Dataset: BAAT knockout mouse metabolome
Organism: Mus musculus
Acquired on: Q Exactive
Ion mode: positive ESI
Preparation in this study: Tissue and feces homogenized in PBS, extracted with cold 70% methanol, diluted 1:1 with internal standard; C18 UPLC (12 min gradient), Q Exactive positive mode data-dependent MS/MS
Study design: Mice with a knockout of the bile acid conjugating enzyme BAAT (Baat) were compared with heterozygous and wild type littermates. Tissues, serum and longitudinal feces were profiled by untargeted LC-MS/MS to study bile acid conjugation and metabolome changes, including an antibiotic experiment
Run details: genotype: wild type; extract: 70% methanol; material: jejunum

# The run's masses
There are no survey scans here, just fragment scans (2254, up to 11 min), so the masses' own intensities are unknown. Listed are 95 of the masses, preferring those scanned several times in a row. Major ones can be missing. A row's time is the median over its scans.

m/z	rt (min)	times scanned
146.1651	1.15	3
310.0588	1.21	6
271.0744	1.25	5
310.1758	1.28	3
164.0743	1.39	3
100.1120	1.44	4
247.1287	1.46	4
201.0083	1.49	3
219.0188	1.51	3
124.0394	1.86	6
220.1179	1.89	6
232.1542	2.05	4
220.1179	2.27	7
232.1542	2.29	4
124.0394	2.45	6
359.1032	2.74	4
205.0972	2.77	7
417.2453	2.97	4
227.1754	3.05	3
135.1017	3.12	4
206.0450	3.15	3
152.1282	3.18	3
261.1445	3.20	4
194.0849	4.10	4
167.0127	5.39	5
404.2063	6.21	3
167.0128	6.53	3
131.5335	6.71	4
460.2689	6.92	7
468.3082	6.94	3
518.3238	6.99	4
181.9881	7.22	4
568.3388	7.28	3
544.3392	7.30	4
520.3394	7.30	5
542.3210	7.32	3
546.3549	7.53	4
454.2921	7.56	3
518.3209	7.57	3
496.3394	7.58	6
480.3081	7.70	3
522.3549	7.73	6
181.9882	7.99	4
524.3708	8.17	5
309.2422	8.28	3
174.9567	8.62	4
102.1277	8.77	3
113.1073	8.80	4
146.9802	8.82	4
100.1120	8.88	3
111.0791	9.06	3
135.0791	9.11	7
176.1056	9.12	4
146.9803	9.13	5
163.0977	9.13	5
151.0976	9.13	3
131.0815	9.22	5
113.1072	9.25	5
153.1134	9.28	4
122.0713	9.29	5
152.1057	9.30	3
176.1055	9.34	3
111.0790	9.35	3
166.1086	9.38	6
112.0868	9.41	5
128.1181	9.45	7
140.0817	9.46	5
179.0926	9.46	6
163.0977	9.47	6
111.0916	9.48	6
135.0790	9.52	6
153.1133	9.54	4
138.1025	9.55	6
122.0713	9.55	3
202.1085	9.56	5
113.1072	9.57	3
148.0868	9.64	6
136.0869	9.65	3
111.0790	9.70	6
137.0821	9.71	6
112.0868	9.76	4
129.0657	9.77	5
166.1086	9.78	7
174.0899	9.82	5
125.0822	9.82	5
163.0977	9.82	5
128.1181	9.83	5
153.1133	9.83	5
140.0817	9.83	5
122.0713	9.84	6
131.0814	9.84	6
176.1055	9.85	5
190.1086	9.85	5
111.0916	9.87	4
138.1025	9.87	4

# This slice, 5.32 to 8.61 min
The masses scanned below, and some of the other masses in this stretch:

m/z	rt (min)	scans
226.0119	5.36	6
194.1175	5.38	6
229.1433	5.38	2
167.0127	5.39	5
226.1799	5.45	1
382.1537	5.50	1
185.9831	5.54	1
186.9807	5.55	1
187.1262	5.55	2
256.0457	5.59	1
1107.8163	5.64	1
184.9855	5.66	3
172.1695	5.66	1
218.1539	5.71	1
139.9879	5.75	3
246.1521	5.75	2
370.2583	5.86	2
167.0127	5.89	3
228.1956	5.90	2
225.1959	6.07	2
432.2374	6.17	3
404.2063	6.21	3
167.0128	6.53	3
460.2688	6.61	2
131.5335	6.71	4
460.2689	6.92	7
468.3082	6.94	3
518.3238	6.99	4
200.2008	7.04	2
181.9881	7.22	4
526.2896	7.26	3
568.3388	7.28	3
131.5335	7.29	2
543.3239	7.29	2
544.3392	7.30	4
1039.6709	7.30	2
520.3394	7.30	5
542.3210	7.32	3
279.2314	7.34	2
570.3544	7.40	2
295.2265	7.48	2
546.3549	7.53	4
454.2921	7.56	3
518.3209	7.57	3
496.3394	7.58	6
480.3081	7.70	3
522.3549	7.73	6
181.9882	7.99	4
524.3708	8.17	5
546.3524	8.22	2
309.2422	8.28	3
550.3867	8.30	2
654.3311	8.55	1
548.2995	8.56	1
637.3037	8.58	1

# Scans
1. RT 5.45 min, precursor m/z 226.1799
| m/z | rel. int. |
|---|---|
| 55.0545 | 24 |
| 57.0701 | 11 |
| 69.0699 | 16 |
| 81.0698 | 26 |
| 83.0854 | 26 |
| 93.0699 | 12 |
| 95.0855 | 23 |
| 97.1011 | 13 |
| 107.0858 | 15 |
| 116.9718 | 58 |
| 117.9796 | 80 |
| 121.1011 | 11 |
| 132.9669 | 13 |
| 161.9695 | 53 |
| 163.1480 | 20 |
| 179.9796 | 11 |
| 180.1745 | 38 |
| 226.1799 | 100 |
Ion formula probably C13H24NO2+.
Assigned peaks: 226.1799 C13H24NO2+ (precursor) | 180.1745 C12H22N+ (loss of CH2O2) | 163.1480 C12H19+ (loss of CH5NO2) | 121.1011 C9H13+ | 107.0858 C8H11+ | 97.1011 C7H13+ | 95.0855 C7H11+ | 93.0699 C7H9+ | 83.0854 C6H11+ | 81.0698 C6H9+ | 69.0699 C5H9+ | 57.0701 C4H9+ | 55.0545 C4H7+
Candidates for C13H25NO3 [M+H-H2O]+, with the chance of each: 13-amino-13-oxotridecanoic acid, NC(=O)CCCCCCCCCCCC(=O)O (in silico) 11% | other 89%

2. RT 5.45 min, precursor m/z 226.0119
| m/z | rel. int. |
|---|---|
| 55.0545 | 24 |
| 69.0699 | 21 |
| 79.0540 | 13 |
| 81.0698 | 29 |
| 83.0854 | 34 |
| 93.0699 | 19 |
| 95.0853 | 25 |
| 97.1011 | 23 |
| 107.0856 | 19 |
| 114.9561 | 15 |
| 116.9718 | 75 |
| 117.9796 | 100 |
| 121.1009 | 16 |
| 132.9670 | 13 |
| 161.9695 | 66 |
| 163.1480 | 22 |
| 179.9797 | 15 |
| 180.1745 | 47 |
Likely inorganic or metal-containing ion. This scan alone may not settle the call.

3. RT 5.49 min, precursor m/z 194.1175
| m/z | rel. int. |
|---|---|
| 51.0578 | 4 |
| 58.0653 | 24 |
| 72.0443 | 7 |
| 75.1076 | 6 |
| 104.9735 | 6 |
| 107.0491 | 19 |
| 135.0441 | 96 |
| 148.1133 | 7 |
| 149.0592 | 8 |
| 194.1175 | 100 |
Tentatively (4-carboxyphenyl)methyl-trimethylazanium, C[N+](C)(C)Cc1ccc(C(=O)O)cc1 (C11H16NO2, [M]+).
Assigned peaks: 194.1175 C11H16NO2+ (precursor) | 149.0592 C9H9O2+ (loss of C2H7N) | 135.0441 C8H7O2+ (loss of C3H9N) | 107.0491 C7H7O+ (loss of C4H9NO) | 72.0443 C3H6NO+ | 58.0653 C3H8N+
Candidates for C11H16NO2 [M]+, with the chance of each: (4-carboxyphenyl)methyl-trimethylazanium, C[N+](C)(C)Cc1ccc(C(=O)O)cc1 56% | (3-carboxyphenyl)methyl-trimethylazanium, C[N+](C)(C)Cc1cccc(C(=O)O)c1 6% | other 38%

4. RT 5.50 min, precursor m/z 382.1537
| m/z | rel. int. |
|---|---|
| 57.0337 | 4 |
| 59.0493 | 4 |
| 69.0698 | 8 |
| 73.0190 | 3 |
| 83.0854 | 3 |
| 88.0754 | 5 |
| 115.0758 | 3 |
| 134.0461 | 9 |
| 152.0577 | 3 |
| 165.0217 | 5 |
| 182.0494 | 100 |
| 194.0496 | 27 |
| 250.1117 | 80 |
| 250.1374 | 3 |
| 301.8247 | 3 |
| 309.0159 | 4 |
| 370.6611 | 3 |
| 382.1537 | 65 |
[M+H]+ of C16H23N5O4S, probably CSc1nc(NCC=C(C)C)c2ncn(C3OC(CO)C(O)C3O)c2n1. Likely class: Purine nucleosides.
Assigned peaks: 382.1537 C16H24N5O4S+ (precursor) | 250.1117 C11H16N5S+ from *n1cnc2c(NCC=C(C)C)nc(SC)nc21 | 194.0496 C7H8N5S+ | 182.0494 C6H8N5S+ | 165.0217 C5H9O4S+ | 134.0461 C5H4N5+ | 88.0754 C4H10NO+ | 69.0698 C5H9+ from *CC=C(C)C | 57.0337 C3H5O+
Candidates for C16H23N5O4S [M+H]+, with the chance of each: CSc1nc(NCC=C(C)C)c2ncn(C3OC(CO)C(O)C3O)c2n1 78% | other 22%

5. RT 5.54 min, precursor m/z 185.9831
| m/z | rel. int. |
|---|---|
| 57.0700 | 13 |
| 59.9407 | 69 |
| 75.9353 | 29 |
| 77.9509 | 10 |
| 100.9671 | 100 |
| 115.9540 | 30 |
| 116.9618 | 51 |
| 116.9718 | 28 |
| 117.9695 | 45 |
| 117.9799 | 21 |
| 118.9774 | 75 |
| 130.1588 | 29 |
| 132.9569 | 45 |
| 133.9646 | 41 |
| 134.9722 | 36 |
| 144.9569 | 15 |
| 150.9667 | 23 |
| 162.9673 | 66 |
Likely inorganic or metal-containing ion.

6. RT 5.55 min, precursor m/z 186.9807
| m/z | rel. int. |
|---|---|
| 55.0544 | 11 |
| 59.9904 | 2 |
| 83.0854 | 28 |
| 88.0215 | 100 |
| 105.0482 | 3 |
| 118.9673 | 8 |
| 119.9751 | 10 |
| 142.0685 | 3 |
Likely inorganic or metal-containing ion. This scan alone may not settle the call.

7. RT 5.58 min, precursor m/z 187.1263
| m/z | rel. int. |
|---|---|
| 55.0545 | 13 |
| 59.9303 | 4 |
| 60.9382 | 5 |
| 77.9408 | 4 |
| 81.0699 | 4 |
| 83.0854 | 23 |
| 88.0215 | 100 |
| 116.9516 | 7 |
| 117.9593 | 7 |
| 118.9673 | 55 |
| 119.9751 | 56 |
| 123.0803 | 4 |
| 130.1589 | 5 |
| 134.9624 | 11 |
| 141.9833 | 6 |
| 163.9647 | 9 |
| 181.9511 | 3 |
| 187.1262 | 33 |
[M+H]+ of C9H18N2S, probably 3-cyclohexyl-1,1-dimethylthiourea, CN(C)C(=S)NC1CCCCC1.
Assigned peaks: 187.1262 C9H19N2S+ (precursor) | 88.0215 C3H6NS+ (loss of C6H13N) | 83.0854 C6H11+ from *C1CCCCC1 | 81.0699 C6H9+ | 55.0545 C4H7+
Candidates for C9H18N2S [M+H]+, with the chance of each: 3-cyclohexyl-1,1-dimethylthiourea, CN(C)C(=S)NC1CCCCC1 73% | other 27%

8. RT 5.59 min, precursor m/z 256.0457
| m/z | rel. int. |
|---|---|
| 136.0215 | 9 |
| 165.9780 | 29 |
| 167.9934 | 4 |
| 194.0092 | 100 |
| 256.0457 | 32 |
[M+H]+ of C11H13NO2S2, probably 2-[2-(1,3-benzothiazol-2-ylsulfanyl)ethoxy]ethanol, OCCOCCSc1nc2ccccc2s1. Likely class: Benzothiazoles.
Assigned peaks: 256.0457 C11H14NO2S2+ (precursor) | 194.0092 C9H8NS2+ from *CCSc1nc2ccccc2s1 | 167.9934 C7H6NS2+ from *Sc1nc2ccccc2s1 | 165.9780 C7H4NS2+ from *Sc1nc2ccccc2s1 | 136.0215 C7H6NS+ from *c1nc2ccccc2s1
Candidates for C11H13NO2S2 [M+H]+, with the chance of each: 2-[2-(1,3-benzothiazol-2-ylsulfanyl)ethoxy]ethanol, OCCOCCSc1nc2ccccc2s1 79% | other 21%

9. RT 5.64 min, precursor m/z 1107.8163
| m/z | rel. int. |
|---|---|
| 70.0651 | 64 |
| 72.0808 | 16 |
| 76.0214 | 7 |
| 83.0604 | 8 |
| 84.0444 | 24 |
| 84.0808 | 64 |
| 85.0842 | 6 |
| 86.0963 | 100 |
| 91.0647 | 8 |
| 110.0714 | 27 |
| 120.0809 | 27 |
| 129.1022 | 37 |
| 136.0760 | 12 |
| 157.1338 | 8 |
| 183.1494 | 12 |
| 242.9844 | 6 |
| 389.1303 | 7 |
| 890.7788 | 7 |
Fragments with one fitting formula: 157.1338 C8H17N2O+, 136.0760 C8H10NO+, 129.1022 C6H13N2O+, 120.0809 C8H10N+, 110.0714 C5H8N3+, 86.0963 C5H12N+, 84.0808 C5H10N+, 84.0444 C4H6NO+, 83.0604 C4H7N2+, 72.0808 C4H10N+, 70.0651 C4H8N+. Often a marker: 120.0809 (phenylalanine immonium), 110.0714 (histidine immonium), 86.0963 (leucine or isoleucine immonium); isomers are possible. No formula scored well. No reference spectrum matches.

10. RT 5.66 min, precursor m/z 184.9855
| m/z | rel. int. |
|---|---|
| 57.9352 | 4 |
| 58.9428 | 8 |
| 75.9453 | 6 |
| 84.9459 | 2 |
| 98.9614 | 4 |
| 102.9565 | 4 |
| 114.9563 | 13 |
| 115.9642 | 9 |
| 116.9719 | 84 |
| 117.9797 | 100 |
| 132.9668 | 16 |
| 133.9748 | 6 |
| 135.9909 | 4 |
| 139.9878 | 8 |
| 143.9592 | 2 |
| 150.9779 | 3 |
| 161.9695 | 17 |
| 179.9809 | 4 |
Likely inorganic or metal-containing ion.

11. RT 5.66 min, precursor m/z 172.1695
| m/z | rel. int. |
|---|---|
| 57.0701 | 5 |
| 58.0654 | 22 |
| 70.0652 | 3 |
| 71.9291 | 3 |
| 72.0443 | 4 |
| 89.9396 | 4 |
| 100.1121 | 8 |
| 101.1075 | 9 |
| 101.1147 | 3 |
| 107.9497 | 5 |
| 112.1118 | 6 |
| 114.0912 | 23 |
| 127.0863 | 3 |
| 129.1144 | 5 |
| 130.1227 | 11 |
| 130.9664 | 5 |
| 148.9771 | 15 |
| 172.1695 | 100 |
Tentatively WS-23, CNC(=O)C(C)(C(C)C)C(C)C (C10H21NO, [M+H]+).
Assigned peaks: 172.1695 C10H22NO+ (precursor) | 130.1227 C7H16NO+ (loss of C3H6) | 114.0912 C6H12NO+ (loss of C4H10) | 112.1118 C7H14N+ (loss of C3H8O) | 100.1121 C6H14N+ (loss of C4H8O) | 72.0443 C3H6NO+ | 70.0652 C4H8N+ | 58.0654 C3H8N+ | 57.0701 C4H9+
Candidates for C10H21NO [M+H]+, with the chance of each: WS-23, CNC(=O)C(C)(C(C)C)C(C)C 61% | other 39%

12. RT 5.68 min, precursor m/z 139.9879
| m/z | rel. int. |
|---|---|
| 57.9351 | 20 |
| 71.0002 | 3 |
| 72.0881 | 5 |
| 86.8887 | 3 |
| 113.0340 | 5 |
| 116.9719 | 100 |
Likely inorganic or metal-containing ion.

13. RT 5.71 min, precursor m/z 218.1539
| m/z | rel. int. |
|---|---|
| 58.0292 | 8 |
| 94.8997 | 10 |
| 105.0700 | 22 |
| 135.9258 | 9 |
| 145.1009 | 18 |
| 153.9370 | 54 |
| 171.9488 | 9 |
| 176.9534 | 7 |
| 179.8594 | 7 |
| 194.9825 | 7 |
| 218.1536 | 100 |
Ion formula probably C14H20NO+.

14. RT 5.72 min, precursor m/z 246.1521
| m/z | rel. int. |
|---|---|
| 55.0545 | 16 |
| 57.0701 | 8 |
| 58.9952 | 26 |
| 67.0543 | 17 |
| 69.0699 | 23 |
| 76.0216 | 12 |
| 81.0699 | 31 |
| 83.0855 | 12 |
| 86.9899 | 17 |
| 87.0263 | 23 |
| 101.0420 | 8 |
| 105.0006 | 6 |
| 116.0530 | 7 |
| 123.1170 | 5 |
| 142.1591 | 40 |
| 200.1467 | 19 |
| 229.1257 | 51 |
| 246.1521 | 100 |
[M+H]+ of C12H23NO2S, probably 2-octyl-1,3-thiazolidine-4-carboxylic acid, CCCCCCCCC1NC(C(=O)O)CS1. Likely class: Carboxylic acids and derivatives.
Assigned peaks: 246.1521 C12H24NO2S+ (precursor) | 229.1257 C12H21O2S+ (loss of NH3) | 200.1467 C11H22NS+ (loss of CH2O2) | 142.1591 C9H20N+ | 123.1170 C9H15+ | 116.0530 C5H10NS+ | 105.0006 C3H5O2S+ | 101.0420 C5H9S+ | 87.0263 C4H7S+ | 86.9899 C3H3OS+ | 83.0855 C6H11+ | 81.0699 C6H9+ | 76.0216 C2H6NS+ | 69.0699 C5H9+ | 67.0543 C5H7+ | 58.9952 C2H3S+ | 57.0701 C4H9+ from *CCCC | 55.0545 C4H7+
Candidates for C12H23NO2S [M+H]+, with the chance of each: 2-octyl-1,3-thiazolidine-4-carboxylic acid, CCCCCCCCC1NC(C(=O)O)CS1 70% | other 30%

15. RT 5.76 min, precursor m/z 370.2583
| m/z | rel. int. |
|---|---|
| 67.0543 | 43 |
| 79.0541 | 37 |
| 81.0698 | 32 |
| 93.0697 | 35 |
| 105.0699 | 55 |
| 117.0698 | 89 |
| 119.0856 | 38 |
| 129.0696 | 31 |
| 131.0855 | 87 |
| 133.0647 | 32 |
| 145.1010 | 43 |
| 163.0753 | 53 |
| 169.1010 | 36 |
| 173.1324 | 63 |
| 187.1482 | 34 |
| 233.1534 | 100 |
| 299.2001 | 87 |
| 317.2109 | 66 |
The ion is C20H36NO5+. Likely class: Fatty Acyls.
Assigned peaks: 317.2109 C20H29O3+ (loss of 2 H2O + NH3) | 299.2001 C20H27O2+ | 187.1482 C14H19+ | 173.1324 C13H17+ | 169.1010 C13H13+ | 163.0753 C10H11O2+ | 145.1010 C11H13+ | 133.0647 C9H9O+ | 131.0855 C10H11+ | 129.0696 C10H9+ | 119.0856 C9H11+ | 117.0698 C9H9+ | 105.0699 C8H9+ | 93.0697 C7H9+ | 81.0698 C6H9+ | 79.0541 C6H7+ | 67.0543 C5H7+

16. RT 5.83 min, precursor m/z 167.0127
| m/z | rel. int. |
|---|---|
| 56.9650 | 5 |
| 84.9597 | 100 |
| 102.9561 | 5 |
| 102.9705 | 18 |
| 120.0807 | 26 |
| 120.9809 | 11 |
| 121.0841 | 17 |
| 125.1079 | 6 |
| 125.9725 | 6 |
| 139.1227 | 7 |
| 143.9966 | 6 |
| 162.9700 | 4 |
Reads as calcium adduct ion (CaC5H7N2O2+).

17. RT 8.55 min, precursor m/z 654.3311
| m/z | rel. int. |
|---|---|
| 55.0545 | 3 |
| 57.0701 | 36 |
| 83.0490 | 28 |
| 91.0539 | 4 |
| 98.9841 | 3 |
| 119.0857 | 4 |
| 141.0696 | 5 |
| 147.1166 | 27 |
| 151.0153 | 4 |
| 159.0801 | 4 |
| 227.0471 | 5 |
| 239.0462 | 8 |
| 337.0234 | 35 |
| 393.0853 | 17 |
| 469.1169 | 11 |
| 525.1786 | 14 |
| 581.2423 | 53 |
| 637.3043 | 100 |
Tentatively CC(C)(C)c1ccc(OP2(=O)OCC3(CO2)COP(=O)(Oc2ccc(C(C)(C)C)cc2C(C)(C)C)OC3)c(C(C)(C)C)c1 (C33H50O8P2, [M+NH4]+).
Assigned peaks: 637.3043 C33H51O8P2+ (loss of NH3) | 581.2423 C29H43O8P2+ (loss of C4H11N) | 525.1786 C25H35O8P2+ | 469.1169 C21H27O8P2+ | 393.0853 C15H23O8P2+ | 337.0234 C11H15O8P2+ | 239.0462 C11H12O4P+ | 227.0471 C10H12O4P+ | 151.0153 C4H8O4P+ | 147.1166 C11H15+ | 141.0696 C11H9+ | 91.0539 C7H7+ | 83.0490 C5H7O+ | 57.0701 C4H9+
Candidates for C33H50O8P2 [M+NH4]+, with the chance of each: CC(C)(C)c1ccc(OP2(=O)OCC3(CO2)COP(=O)(Oc2ccc(C(C)(C)C)cc2C(C)(C)C)OC3)c(C(C)(C)C)c1 51% | other 49%

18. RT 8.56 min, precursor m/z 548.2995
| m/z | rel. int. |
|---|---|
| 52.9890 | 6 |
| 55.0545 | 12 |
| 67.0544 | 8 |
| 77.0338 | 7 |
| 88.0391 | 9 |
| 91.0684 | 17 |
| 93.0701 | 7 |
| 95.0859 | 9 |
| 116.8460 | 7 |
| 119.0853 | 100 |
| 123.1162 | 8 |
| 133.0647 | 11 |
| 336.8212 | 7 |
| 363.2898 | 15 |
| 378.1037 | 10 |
Fragments with one fitting formula: 123.1162 C9H15+, 119.0853 C9H11+, 95.0859 C7H11+, 93.0701 C7H9+, 88.0391 C3H6NO2+, 67.0544 C5H7+, 55.0545 C4H7+. Candidate ion formulas, none certain: C33H42NO6+ 0.41. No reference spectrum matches.

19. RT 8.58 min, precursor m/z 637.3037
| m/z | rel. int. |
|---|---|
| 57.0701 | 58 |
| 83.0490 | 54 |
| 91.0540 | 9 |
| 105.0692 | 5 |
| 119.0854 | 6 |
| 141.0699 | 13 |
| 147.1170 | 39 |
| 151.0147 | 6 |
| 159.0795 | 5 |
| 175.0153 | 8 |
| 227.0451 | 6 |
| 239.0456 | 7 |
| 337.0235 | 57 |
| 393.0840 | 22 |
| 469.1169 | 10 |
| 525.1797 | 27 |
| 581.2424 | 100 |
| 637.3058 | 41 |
Elutes with scan 17, and the two masses fit one molecule, C33H50O8P2, as [M+NH4]+ there and [M+H]+ here. So this ion is probably C33H51O8P2+.
Assigned peaks: 637.3058 C33H51O8P2+ (precursor) | 581.2424 C29H43O8P2+ (loss of C4H8) | 525.1797 C25H35O8P2+ | 469.1169 C21H27O8P2+ | 337.0235 C11H15O8P2+ | 175.0153 C6H8O4P+ | 159.0795 C11H11O+ | 151.0147 C4H8O4P+ | 147.1170 C11H15+ | 141.0699 C11H9+ | 119.0854 C9H11+ | 105.0692 C8H9+ | 91.0540 C7H7+ | 83.0490 C5H7O+ | 57.0701 C4H9+

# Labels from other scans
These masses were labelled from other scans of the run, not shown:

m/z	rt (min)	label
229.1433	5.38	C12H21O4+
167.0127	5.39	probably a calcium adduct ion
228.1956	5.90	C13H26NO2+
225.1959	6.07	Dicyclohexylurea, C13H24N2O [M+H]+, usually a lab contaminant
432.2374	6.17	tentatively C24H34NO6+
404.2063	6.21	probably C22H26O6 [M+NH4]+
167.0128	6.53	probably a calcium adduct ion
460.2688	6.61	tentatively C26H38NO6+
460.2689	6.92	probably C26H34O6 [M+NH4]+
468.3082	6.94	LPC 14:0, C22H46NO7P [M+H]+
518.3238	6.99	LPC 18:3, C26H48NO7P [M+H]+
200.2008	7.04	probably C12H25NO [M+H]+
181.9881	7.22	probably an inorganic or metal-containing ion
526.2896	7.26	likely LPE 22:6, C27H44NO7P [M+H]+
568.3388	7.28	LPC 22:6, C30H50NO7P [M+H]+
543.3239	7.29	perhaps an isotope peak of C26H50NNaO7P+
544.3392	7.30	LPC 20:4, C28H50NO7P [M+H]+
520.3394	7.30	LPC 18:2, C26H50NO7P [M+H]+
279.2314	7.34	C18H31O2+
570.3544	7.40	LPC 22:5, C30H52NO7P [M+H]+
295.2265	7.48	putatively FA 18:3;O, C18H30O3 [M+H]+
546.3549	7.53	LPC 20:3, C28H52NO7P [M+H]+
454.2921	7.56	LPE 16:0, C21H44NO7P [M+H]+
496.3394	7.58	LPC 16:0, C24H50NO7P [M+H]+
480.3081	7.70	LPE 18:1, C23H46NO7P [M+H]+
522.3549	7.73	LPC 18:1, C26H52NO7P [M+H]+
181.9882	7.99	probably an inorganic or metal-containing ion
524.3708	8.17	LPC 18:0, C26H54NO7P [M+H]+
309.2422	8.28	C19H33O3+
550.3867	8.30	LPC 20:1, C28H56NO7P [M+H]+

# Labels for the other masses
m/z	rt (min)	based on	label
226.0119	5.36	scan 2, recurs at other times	probably an inorganic or metal-containing ion (perhaps background, or a peak's tail)
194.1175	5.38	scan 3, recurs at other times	tentatively (4-carboxyphenyl)methyl-trimethylazanium, C11H16NO2 [M]+, usually a lab contaminant (perhaps background, or a peak's tail)
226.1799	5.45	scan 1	tentatively C13H24NO2+
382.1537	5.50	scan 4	likely CSc1nc(NCC=C(C)C)c2ncn(C3OC(CO)C(O)C3O)c2n1, C16H23N5O4S [M+H]+
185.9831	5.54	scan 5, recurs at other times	probably an inorganic or metal-containing ion (perhaps background, or a peak's tail)
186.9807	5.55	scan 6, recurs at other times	probably an inorganic or metal-containing ion (perhaps background, or a peak's tail)
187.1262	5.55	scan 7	likely 3-cyclohexyl-1,1-dimethylthiourea, C9H18N2S [M+H]+
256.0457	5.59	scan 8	likely 2-[2-(1,3-benzothiazol-2-ylsulfanyl)ethoxy]ethanol, C11H13NO2S2 [M+H]+, usually a lab contaminant
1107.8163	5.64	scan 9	unassigned
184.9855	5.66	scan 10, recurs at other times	probably an inorganic or metal-containing ion (perhaps background, or a peak's tail)
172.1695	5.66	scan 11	tentatively WS-23, C10H21NO [M+H]+, usually a lab contaminant
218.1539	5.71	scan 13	tentatively C14H20NO+
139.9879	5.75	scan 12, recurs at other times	probably an inorganic or metal-containing ion (perhaps background, or a peak's tail)
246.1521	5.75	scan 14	likely 2-octyl-1,3-thiazolidine-4-carboxylic acid, C12H23NO2S [M+H]+
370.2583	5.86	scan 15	C20H36NO5+
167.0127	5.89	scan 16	probably a calcium adduct ion
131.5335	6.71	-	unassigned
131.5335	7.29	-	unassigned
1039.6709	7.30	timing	probably [2M+H]+ of the molecule that gives 520.3394 (LPC 18:2)
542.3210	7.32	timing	probably [M+Na]+ of the molecule that gives 520.3394 (LPC 18:2)
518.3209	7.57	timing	probably [M+Na]+ of the molecule that gives 496.3394 (LPC 16:0)
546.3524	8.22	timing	probably [M+Na]+ of the molecule that gives 524.3708 (LPC 18:0)
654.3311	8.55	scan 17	tentatively CC(C)(C)c1ccc(OP2(=O)OCC3(CO2)COP(=O)(Oc2ccc(C(C)(C)C)cc2C(C)(C)C)OC3)c(C(C)(C)C)c1, C33H50O8P2 [M+NH4]+, usually a lab contaminant
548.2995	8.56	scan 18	unassigned
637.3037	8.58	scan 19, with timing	probably [M+H]+ of the molecule that gives 654.3311 (C33H50O8P2), usually a lab contaminant

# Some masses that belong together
- At 7.30 min, 3 masses probably come from one molecule, LPC 18:2 (C26H50NO7P): 520.3394 [M+H]+, 542.3210 [M+Na]+ and 1039.6709 [2M+H]+.
- At 7.58 min, 2 masses probably come from one molecule, LPC 16:0 (C24H50NO7P): 496.3394 [M+H]+ and 518.3209 [M+Na]+.
- At 8.17 min, 2 masses probably come from one molecule, LPC 18:0 (C26H54NO7P): 524.3708 [M+H]+ and 546.3524 [M+Na]+.
- At 8.55 min, 2 masses probably come from one molecule, tentatively CC(C)(C)c1ccc(OP2(=O)OCC3(CO2)COP(=O)(Oc2ccc(C(C)(C)C)cc2C(C)(C)C)OC3)c(C(C)(C)C)c1 (C33H50O8P2), usually a lab contaminant: 654.3311 [M+NH4]+ and 637.3037 [M+H]+.